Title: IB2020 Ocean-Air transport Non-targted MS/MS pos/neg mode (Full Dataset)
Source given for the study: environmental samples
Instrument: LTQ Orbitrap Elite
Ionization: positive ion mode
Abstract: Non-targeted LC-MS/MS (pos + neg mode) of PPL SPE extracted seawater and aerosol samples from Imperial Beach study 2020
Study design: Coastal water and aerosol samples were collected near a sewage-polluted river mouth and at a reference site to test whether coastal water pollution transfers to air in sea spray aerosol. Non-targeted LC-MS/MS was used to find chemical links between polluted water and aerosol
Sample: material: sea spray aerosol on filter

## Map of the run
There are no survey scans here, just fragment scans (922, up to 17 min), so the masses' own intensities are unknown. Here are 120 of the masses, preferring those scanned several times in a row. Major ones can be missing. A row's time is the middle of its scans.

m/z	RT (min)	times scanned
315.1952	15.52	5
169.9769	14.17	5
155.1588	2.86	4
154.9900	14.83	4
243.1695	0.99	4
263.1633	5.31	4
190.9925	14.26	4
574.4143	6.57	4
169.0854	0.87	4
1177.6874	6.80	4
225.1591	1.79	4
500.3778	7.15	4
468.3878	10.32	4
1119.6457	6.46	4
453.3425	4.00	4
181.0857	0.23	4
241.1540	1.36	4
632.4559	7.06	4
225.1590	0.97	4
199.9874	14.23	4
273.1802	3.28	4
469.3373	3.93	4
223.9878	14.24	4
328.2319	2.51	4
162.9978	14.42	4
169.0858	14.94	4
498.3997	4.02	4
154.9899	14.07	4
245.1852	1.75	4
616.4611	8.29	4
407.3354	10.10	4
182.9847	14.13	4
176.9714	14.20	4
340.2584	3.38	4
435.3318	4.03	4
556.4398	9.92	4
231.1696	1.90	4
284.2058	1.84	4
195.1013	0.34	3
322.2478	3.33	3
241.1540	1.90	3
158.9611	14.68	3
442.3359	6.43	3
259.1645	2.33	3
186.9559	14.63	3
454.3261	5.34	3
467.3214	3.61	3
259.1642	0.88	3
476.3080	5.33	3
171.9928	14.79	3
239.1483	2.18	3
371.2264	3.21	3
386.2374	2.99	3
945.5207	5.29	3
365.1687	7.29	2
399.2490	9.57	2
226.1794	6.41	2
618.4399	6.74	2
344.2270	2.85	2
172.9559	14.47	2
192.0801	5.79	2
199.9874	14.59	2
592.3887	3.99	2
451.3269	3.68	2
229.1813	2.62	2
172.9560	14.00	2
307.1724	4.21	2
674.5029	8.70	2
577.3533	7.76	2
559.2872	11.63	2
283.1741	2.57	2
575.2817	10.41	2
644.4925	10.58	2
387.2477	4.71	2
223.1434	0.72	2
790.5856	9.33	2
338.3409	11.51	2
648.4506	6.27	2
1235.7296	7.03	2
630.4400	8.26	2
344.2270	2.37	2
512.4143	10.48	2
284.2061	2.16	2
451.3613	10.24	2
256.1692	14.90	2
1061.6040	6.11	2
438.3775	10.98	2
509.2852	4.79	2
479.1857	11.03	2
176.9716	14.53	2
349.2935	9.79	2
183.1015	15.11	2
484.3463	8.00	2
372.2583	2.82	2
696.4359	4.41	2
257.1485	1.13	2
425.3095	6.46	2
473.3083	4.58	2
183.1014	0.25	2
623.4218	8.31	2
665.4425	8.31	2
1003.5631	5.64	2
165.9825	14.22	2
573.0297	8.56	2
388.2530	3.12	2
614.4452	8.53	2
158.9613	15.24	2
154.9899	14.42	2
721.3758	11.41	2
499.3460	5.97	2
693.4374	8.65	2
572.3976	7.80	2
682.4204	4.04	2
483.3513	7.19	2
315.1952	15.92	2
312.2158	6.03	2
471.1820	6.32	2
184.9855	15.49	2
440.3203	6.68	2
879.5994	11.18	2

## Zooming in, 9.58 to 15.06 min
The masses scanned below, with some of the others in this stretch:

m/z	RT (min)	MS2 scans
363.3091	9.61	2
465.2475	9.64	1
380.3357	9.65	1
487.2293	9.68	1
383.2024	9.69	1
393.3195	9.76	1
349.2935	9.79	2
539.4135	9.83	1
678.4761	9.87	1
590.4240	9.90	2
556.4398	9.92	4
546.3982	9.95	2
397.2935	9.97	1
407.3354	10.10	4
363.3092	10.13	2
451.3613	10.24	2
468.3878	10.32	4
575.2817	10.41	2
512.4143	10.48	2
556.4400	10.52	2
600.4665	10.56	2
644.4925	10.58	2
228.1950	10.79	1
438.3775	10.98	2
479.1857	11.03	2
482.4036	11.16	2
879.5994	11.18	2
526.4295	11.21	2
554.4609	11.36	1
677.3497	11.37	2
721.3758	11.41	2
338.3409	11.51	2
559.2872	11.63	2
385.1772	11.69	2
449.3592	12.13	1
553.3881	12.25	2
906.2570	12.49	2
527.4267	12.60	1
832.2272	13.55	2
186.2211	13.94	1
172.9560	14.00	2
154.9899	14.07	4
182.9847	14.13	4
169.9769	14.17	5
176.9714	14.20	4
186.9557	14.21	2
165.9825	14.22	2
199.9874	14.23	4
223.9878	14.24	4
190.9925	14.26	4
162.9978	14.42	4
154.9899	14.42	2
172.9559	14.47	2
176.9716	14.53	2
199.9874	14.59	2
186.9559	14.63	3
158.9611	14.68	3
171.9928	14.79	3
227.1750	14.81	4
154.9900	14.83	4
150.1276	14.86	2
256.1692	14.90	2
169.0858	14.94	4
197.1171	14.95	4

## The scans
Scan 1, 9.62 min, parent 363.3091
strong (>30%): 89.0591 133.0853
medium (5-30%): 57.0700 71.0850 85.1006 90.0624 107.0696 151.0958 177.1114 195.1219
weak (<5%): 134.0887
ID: Tentatively 3,6,9,12-Tetraoxatetracosan-1-ol, CCCCCCCCCCCCOCCOCCOCCOCCO or a related isomer (C20H42O5, [M+H]+). Estimated probability 0.66.
Fragment ions:
  195.1219: C8H19O5+
  151.0958: C6H15O4+
  107.0696: C4H11O3+
  85.1006: C6H13+
  71.0850: C5H11+
  57.0700: C4H9+

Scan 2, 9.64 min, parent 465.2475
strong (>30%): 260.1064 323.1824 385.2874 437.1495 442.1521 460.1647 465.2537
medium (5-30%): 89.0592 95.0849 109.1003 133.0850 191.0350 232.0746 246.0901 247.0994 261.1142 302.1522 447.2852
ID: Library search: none. Formula: undetermined. Small ions: 133.0850 C6H13O3+, 109.1003 C8H13+, 95.0849 C7H11+, 89.0592 C4H9O2+.

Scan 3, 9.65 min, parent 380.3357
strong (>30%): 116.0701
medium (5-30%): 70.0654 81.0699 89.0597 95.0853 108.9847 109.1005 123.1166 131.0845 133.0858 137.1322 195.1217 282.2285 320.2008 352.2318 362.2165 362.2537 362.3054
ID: Ion formula probably C20H46NO5+. This scan alone may not settle the call. Estimated probability 0.78.
Fragment ions:
  195.1217: C8H19O5+
  137.1322: C10H17+
  131.0845: C10H11+
  123.1166: C9H15+
  109.1005: C8H13+
  95.0853: C7H11+
  81.0699: C6H9+

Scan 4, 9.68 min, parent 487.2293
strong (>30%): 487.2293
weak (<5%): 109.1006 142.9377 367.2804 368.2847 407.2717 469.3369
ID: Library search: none. Formula: undetermined. Neutral losses: SO3 to 407.2717. Small ions: 109.1006 C8H13+.

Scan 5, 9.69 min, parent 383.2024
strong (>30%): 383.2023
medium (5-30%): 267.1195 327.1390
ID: [M+Na]+ of C18H32O7, probably Tributyl citrate, CCCCOC(=O)CC(O)(CC(=O)OCCCC)C(=O)OCCCC. Estimated probability 0.80. Class: Carboxylic acids and derivatives. This scan alone may not settle the call.
Ranked candidates for C18H32O7 [M+Na]+:
  Tributyl citrate, CCCCOC(=O)CC(O)(CC(=O)OCCCC)C(=O)OCCCC 0.80
  tris(2-methylpropyl) 2-hydroxypropane-1,2,3-tricarboxylate, CC(C)COC(=O)CC(O)(CC(=O)OCC(C)C)C(=O)OCC(C)C 0.05
  not listed 0.15
Fragment ions:
  383.2023: precursor
  327.1390: C14H24NaO7+ (loss of C4H8)
  267.1195: C12H20NaO5+

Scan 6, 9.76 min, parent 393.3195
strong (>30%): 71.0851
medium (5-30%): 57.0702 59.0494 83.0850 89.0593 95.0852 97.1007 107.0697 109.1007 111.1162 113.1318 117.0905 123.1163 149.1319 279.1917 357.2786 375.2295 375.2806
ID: C21H45O6+; most likely C21H44O6 as [M+H]+. No structure assigned. Estimated probability 0.77.
Fragment ions:
  149.1319: C11H17+
  123.1163: C9H15+
  117.0905: C6H13O2+
  113.1318: C8H17+
  111.1162: C8H15+
  109.1007: C8H13+
  107.0697: C4H11O3+
  97.1007: C7H13+
  95.0852: C7H11+
  83.0850: C6H11+
  71.0851: C5H11+
  59.0494: C3H7O+
  57.0702: C4H9+

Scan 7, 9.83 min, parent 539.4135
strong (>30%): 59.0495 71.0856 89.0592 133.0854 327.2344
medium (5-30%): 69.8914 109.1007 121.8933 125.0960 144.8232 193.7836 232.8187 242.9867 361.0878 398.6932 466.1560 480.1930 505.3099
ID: Tentatively Octaethylene glycol monododecyl ether, CCCCCCCCCCCCOCCOCCOCCOCCOCCOCCOCCOCCO or a related isomer (C28H58O9, [M+H]+).

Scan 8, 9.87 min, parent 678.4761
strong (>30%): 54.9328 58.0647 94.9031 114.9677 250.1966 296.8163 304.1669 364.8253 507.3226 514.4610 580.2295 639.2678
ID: Ion formula probably C35H68NO11+. This scan alone may not settle the call.

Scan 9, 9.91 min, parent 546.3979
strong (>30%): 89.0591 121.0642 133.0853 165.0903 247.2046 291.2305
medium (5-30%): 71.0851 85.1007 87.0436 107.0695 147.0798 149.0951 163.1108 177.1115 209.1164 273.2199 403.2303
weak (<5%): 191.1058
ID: Tentatively CCCCCCCCCc1ccc(OCCOCCOCCOCCOCCOCCOCCO)cc1 or a related isomer (C29H52O8, [M+NH4]+). Estimated probability 0.52. Class: Benzene and substituted derivatives.
Ranked candidates for C29H52O8 [M+NH4]+:
  CCCCCCCCCc1ccc(OCCOCCOCCOCCOCCOCCOCCO)cc1 0.22
  CCCCCCC(C)(C)c1ccc(OCCOCCOCCOCCOCCOCCOCCO)cc1 0.18
  not listed 0.60
Fragment ions:
  403.2303: C20H35O8+
  291.2305: C19H31O2+
  273.2199: C19H29O+
  247.2046: C17H27O+
  209.1164: C12H17O3+
  191.1058: C12H15O2+
  165.0903: C10H13O2+
  163.1108: C11H15O+
  149.0951: C10H13O+
  147.0798: C10H11O+
  121.0642: C8H9O+
  107.0695: C4H11O3+
  87.0436: C4H7O2+
  85.1007: C6H13+
  71.0851: C5H11+

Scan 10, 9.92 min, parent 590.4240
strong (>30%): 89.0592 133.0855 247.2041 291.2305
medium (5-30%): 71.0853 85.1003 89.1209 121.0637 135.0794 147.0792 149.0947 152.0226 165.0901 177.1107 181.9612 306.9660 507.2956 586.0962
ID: Tentatively CCCCCCCCCc1ccc(OCCOCCOCCOCCOCCOCCOCCOCCO)cc1 or a related isomer (C31H56O9, [M+NH4]+). Estimated probability 0.51. Class: Phenol ethers.
Ranked candidates for C31H56O9 [M+NH4]+:
  CCCCCCCCCc1ccc(OCCOCCOCCOCCOCCOCCOCCOCCO)cc1 0.30
  CCCCCCC(C)(C)c1ccc(OCCOCCOCCOCCOCCOCCOCCOCCO)cc1 0.20
  not listed 0.50
Fragment ions:
  291.2305: C19H31O2+
  247.2041: C17H27O+
  165.0901: C10H13O2+
  149.0947: C10H13O+
  147.0792: C10H11O+
  135.0794: C9H11O+
  121.0637: C8H9O+
  85.1003: C6H13+
  71.0853: C5H11+

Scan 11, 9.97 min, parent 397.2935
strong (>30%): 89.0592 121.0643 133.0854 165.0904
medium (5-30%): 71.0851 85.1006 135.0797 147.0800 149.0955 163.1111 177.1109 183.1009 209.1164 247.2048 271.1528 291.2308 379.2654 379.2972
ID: C23H41O5+; most likely C23H40O5 as [M+H]+. No structure assigned. Estimated probability 0.97.
Ranked candidates for C23H40O5 [M+H]+:
  CCCCCCC(C)(C)c1ccc(OCCOCCOCCOCCO)cc1 0.17
  nonoxynol 4, CCCCCCCCCc1ccc(OCCOCCOCCOCCO)cc1 0.15
  not listed 0.68
Fragment ions:
  291.2308: C19H31O2+
  271.1528: C14H23O5+
  247.2048: C17H27O+
  209.1164: C12H17O3+
  183.1009: C10H15O3+
  165.0904: C10H13O2+
  163.1111: C11H15O+
  149.0955: C10H13O+
  147.0800: C10H11O+
  135.0797: C9H11O+
  121.0643: C8H9O+
  85.1006: C6H13+
  71.0851: C5H11+

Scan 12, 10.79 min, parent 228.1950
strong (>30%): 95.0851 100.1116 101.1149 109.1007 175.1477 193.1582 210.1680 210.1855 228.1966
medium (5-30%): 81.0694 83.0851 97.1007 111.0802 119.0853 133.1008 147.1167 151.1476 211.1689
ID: C13H26NO2+; most likely C13H25NO2 as [M+H]+. No structure assigned. Estimated probability 0.94. Class: Fatty Acyls.
Ranked candidates for C13H25NO2 [M+H]+:
  13-aminotridec-8-enoic acid, NCCCCC=CCCCCCCC(=O)O 0.31
  not listed 0.69
Fragment ions:
  228.1966: precursor
  193.1582: C13H21O+ (loss of H2O + NH3)
  175.1477: C13H19+ (loss of 2 H2O + NH3)
  151.1476: C11H19+ (loss of C2H7NO2)
  147.1167: C11H15+
  133.1008: C10H13+
  119.0853: C9H11+
  111.0802: C7H11O+
  109.1007: C8H13+
  100.1116: C6H14N+
  97.1007: C7H13+
  95.0851: C7H11+
  83.0851: C6H11+
  81.0694: C6H9+

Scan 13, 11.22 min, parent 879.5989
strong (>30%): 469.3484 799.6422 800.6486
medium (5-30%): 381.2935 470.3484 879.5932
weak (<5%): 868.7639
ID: Ion formula probably C44H88NaO15+. Another ion of the same compound would help confirm this. Much of the strong signal is not assigned to this ion.

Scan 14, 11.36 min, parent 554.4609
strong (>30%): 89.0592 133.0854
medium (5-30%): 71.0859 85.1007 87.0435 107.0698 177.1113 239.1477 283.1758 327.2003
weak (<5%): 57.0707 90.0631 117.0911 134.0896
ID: Tentatively CCCCCCCCCCCCCCCOCCOCCOCCOCCOCCOCCOCCO or a related isomer (C29H60O8, [M+NH4]+). Estimated probability 0.63. Class: Organooxygen compounds.
Fragment ions:
  327.2003: C14H31O8+
  239.1477: C10H23O6+
  117.0911: C6H13O2+
  107.0698: C4H11O3+
  87.0435: C4H7O2+
  85.1007: C6H13+
  71.0859: C5H11+

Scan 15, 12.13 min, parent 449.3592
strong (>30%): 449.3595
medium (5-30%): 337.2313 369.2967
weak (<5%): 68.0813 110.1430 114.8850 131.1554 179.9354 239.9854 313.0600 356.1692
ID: Ion formula C26H50NaO4+; adduct and structure open. Another ion of the same compound would help confirm this.

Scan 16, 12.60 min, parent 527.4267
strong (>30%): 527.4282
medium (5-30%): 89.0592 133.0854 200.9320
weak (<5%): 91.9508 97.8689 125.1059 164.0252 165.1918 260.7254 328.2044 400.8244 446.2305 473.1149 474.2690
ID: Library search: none. Formula: undetermined. Small ions: 133.0854 C6H13O3+, 89.0592 C4H9O2+.

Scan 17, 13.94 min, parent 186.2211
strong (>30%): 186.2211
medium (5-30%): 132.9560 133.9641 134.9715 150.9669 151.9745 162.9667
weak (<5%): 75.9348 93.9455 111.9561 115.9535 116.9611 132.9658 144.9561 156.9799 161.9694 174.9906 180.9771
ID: Reads as inorganic or metal-containing ion. Estimated probability 0.80.

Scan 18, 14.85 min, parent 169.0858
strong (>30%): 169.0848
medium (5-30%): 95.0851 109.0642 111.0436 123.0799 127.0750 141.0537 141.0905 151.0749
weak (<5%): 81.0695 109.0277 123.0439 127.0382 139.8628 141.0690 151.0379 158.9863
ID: C9H13O3+; most likely C9H12O3 as [M+H]+. No structure assigned. Estimated probability 0.84.
Ranked candidates for C9H12O3 [M+H]+:
  3-methyl-2-(3-oxobutyl)-2H-furan-5-one, CC(=O)CCC1OC(=O)C=C1C 0.11
  3,5-dimethyl-5-(2-oxopropyl)furan-2-one, CC(=O)CC1(C)C=C(C)C(=O)O1 0.04
  8-oxaspiro[4.5]decane-7,9-dione, O=C1CC2(CCCC2)CC(=O)O1 0.03
  not listed 0.82
Fragment ions:
  169.0848: precursor
  151.0749: C9H11O2+ (loss of H2O)
  141.0905: C8H13O2+ (loss of CO)
  141.0537: C7H9O3+ (loss of C2H4)
  127.0750: C7H11O2+ (loss of C2H2O)
  127.0382: C6H7O3+ (loss of C3H6)
  123.0799: C8H11O+ (loss of CH2O2)
  123.0439: C7H7O2+ (loss of C2H6O)
  111.0436: C6H7O2+ (loss of C3H6O)
  109.0642: C7H9O+ (loss of C2H4O2)
  109.0277: C6H5O2+ (loss of C3H8O)
  95.0851: C7H11+ (loss of C2H2O3)
  81.0695: C6H9+ (loss of C3H4O3)

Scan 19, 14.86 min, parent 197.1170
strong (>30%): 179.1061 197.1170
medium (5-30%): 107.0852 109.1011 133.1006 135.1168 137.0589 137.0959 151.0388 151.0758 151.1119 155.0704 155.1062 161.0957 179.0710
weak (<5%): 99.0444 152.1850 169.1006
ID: [M+H]+ of C11H16O3. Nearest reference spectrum Loliolide, CC1(C)CC(O)CC2(C)OC(=O)C=C12; the fit is partial, so an isomer is as likely.
Fragment ions:
  197.1170: precursor
  179.1061: C11H15O2+ (loss of H2O)
  161.0957: C11H13O+ (loss of 2 H2O)
  151.1119: C10H15O+ (loss of CH2O2)
  137.0959: C9H13O+ (loss of C2H4O2)
  137.0589: C8H9O2+ (loss of C3H8O)
  135.1168: C10H15+ (loss of CH2O3)
  133.1006: C10H13+ (loss of CH2O2 + H2O)
  109.1011: C8H13+ (loss of C3H4O3)
  107.0852: C8H11+ (loss of C3H6O3)
  99.0444: C5H7O2+ (loss of C6H10O)

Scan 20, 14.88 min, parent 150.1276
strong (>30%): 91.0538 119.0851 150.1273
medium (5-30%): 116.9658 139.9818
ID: Ion formula C10H16N+; adduct and structure open. Estimated probability 1.00. Class: Benzene and substituted derivatives.
Fragment ions:
  150.1273: precursor
  119.0851: C9H11+ (loss of CH5N)
  91.0538: C7H7+ (loss of C3H9N)

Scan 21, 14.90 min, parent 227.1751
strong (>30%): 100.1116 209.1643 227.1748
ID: Ion formula C12H23N2O2+; adduct and structure open. Estimated probability 1.00.
Fragment ions:
  227.1748: precursor
  209.1643: C12H21N2O+ (loss of H2O)
  100.1116: C6H14N+

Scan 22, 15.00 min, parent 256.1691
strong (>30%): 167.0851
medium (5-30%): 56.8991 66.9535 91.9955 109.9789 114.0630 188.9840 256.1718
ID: Ion formula C17H22NO+; adduct and structure open. Estimated probability 0.95. Class: Benzene and substituted derivatives.
Fragment ions:
  167.0851: C13H11+ (loss of C4H11NO)

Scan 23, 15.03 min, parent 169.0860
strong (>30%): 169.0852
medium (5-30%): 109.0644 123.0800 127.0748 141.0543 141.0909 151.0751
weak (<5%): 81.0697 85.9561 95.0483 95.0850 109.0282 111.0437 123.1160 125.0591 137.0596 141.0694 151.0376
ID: C9H13O3+; most likely C9H12O3 as [M+H]+. No structure assigned. Estimated probability 0.83.
Ranked candidates for C9H12O3 [M+H]+:
  3-methyl-2-(3-oxobutyl)-2H-furan-5-one, CC(=O)CCC1OC(=O)C=C1C 0.11
  3,5-dimethyl-5-(2-oxopropyl)furan-2-one, CC(=O)CC1(C)C=C(C)C(=O)O1 0.04
  8-oxaspiro[4.5]decane-7,9-dione, O=C1CC2(CCCC2)CC(=O)O1 0.03
  not listed 0.82
Fragment ions:
  169.0852: precursor
  151.0751: C9H11O2+ (loss of H2O)
  141.0909: C8H13O2+ (loss of CO)
  141.0543: C7H9O3+ (loss of C2H4)
  137.0596: C8H9O2+ (loss of CH4O)
  127.0748: C7H11O2+ (loss of C2H2O)
  125.0591: C7H9O2+ (loss of C2H4O)
  123.0800: C8H11O+ (loss of CH2O2)
  111.0437: C6H7O2+ (loss of C3H6O)
  109.0644: C7H9O+ (loss of C2H4O2)
  109.0282: C6H5O2+ (loss of C3H8O)
  95.0850: C7H11+ (loss of C2H2O3)
  95.0483: C6H7O+ (loss of C3H6O2)
  81.0697: C6H9+ (loss of C3H4O3)

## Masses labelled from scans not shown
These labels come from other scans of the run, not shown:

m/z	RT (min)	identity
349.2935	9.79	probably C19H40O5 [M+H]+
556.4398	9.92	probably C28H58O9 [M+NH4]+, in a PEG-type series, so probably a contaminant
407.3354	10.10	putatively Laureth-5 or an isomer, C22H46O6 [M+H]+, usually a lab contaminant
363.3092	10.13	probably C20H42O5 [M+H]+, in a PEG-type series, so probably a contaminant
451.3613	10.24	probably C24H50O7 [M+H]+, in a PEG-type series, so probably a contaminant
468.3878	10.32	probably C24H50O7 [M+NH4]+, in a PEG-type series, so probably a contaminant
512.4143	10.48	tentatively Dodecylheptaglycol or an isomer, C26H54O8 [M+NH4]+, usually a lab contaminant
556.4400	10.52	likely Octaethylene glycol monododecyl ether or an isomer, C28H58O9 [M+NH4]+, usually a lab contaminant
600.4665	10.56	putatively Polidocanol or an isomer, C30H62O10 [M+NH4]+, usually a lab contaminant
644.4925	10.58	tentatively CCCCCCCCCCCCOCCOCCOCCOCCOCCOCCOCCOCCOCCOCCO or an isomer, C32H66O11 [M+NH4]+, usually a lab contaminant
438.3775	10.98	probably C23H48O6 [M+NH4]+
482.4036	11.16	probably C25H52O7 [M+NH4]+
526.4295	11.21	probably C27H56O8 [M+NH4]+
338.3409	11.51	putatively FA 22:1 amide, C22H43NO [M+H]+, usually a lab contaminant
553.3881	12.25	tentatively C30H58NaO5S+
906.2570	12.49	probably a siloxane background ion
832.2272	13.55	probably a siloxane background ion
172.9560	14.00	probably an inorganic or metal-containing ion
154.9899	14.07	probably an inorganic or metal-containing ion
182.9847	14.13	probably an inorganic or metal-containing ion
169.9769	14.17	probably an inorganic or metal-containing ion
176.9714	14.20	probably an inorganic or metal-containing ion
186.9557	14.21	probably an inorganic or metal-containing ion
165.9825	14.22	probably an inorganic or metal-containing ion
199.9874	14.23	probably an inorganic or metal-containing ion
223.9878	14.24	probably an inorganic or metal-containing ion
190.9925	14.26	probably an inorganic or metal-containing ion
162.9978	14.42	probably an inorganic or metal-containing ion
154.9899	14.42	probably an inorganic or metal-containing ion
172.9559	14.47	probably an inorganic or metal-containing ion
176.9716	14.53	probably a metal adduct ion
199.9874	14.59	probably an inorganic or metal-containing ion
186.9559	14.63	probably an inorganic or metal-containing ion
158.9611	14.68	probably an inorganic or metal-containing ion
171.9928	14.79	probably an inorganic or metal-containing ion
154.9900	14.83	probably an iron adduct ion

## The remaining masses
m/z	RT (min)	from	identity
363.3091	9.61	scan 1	tentatively 3,6,9,12-Tetraoxatetracosan-1-ol or an isomer, C20H42O5 [M+H]+, usually a lab contaminant
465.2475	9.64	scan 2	unknown
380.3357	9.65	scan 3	tentatively C20H46NO5+, in a PEG-type series, so probably a contaminant
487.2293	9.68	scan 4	unknown
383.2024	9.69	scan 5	likely Tributyl citrate, C18H32O7 [M+Na]+, usually a lab contaminant
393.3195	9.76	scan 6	probably C21H44O6 [M+H]+
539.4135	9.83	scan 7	tentatively Octaethylene glycol monododecyl ether or an isomer, C28H58O9 [M+H]+, usually a lab contaminant
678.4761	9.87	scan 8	tentatively C35H68NO11+
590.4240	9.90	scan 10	tentatively CCCCCCCCCc1ccc(OCCOCCOCCOCCOCCOCCOCCOCCO)cc1 or an isomer, C31H56O9 [M+NH4]+, usually a lab contaminant
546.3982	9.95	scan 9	tentatively CCCCCCCCCc1ccc(OCCOCCOCCOCCOCCOCCOCCO)cc1 or an isomer, C29H52O8 [M+NH4]+, usually a lab contaminant
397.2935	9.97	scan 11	probably C23H40O5 [M+H]+
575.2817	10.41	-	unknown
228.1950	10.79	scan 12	probably C13H25NO2 [M+H]+
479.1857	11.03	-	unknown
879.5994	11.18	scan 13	tentatively C44H88NaO15+ (the spectrum may be mixed)
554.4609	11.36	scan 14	tentatively CCCCCCCCCCCCCCCOCCOCCOCCOCCOCCOCCOCCO or an isomer, C29H60O8 [M+NH4]+, usually a lab contaminant
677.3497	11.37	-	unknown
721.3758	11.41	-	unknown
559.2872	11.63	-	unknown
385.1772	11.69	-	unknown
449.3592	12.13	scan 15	probably C26H50NaO4+
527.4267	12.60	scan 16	unknown
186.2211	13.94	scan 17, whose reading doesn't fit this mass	unknown
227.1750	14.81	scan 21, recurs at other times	C12H23N2O2+ (perhaps background, or a peak's tail)
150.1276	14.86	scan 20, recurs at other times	C10H16N+ (perhaps background, or a peak's tail)
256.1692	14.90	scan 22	C17H22NO+
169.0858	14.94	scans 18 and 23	probably C9H12O3 [M+H]+
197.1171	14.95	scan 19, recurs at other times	tentatively Loliolide or an isomer, C11H16O3 [M+H]+ (perhaps background, or a peak's tail)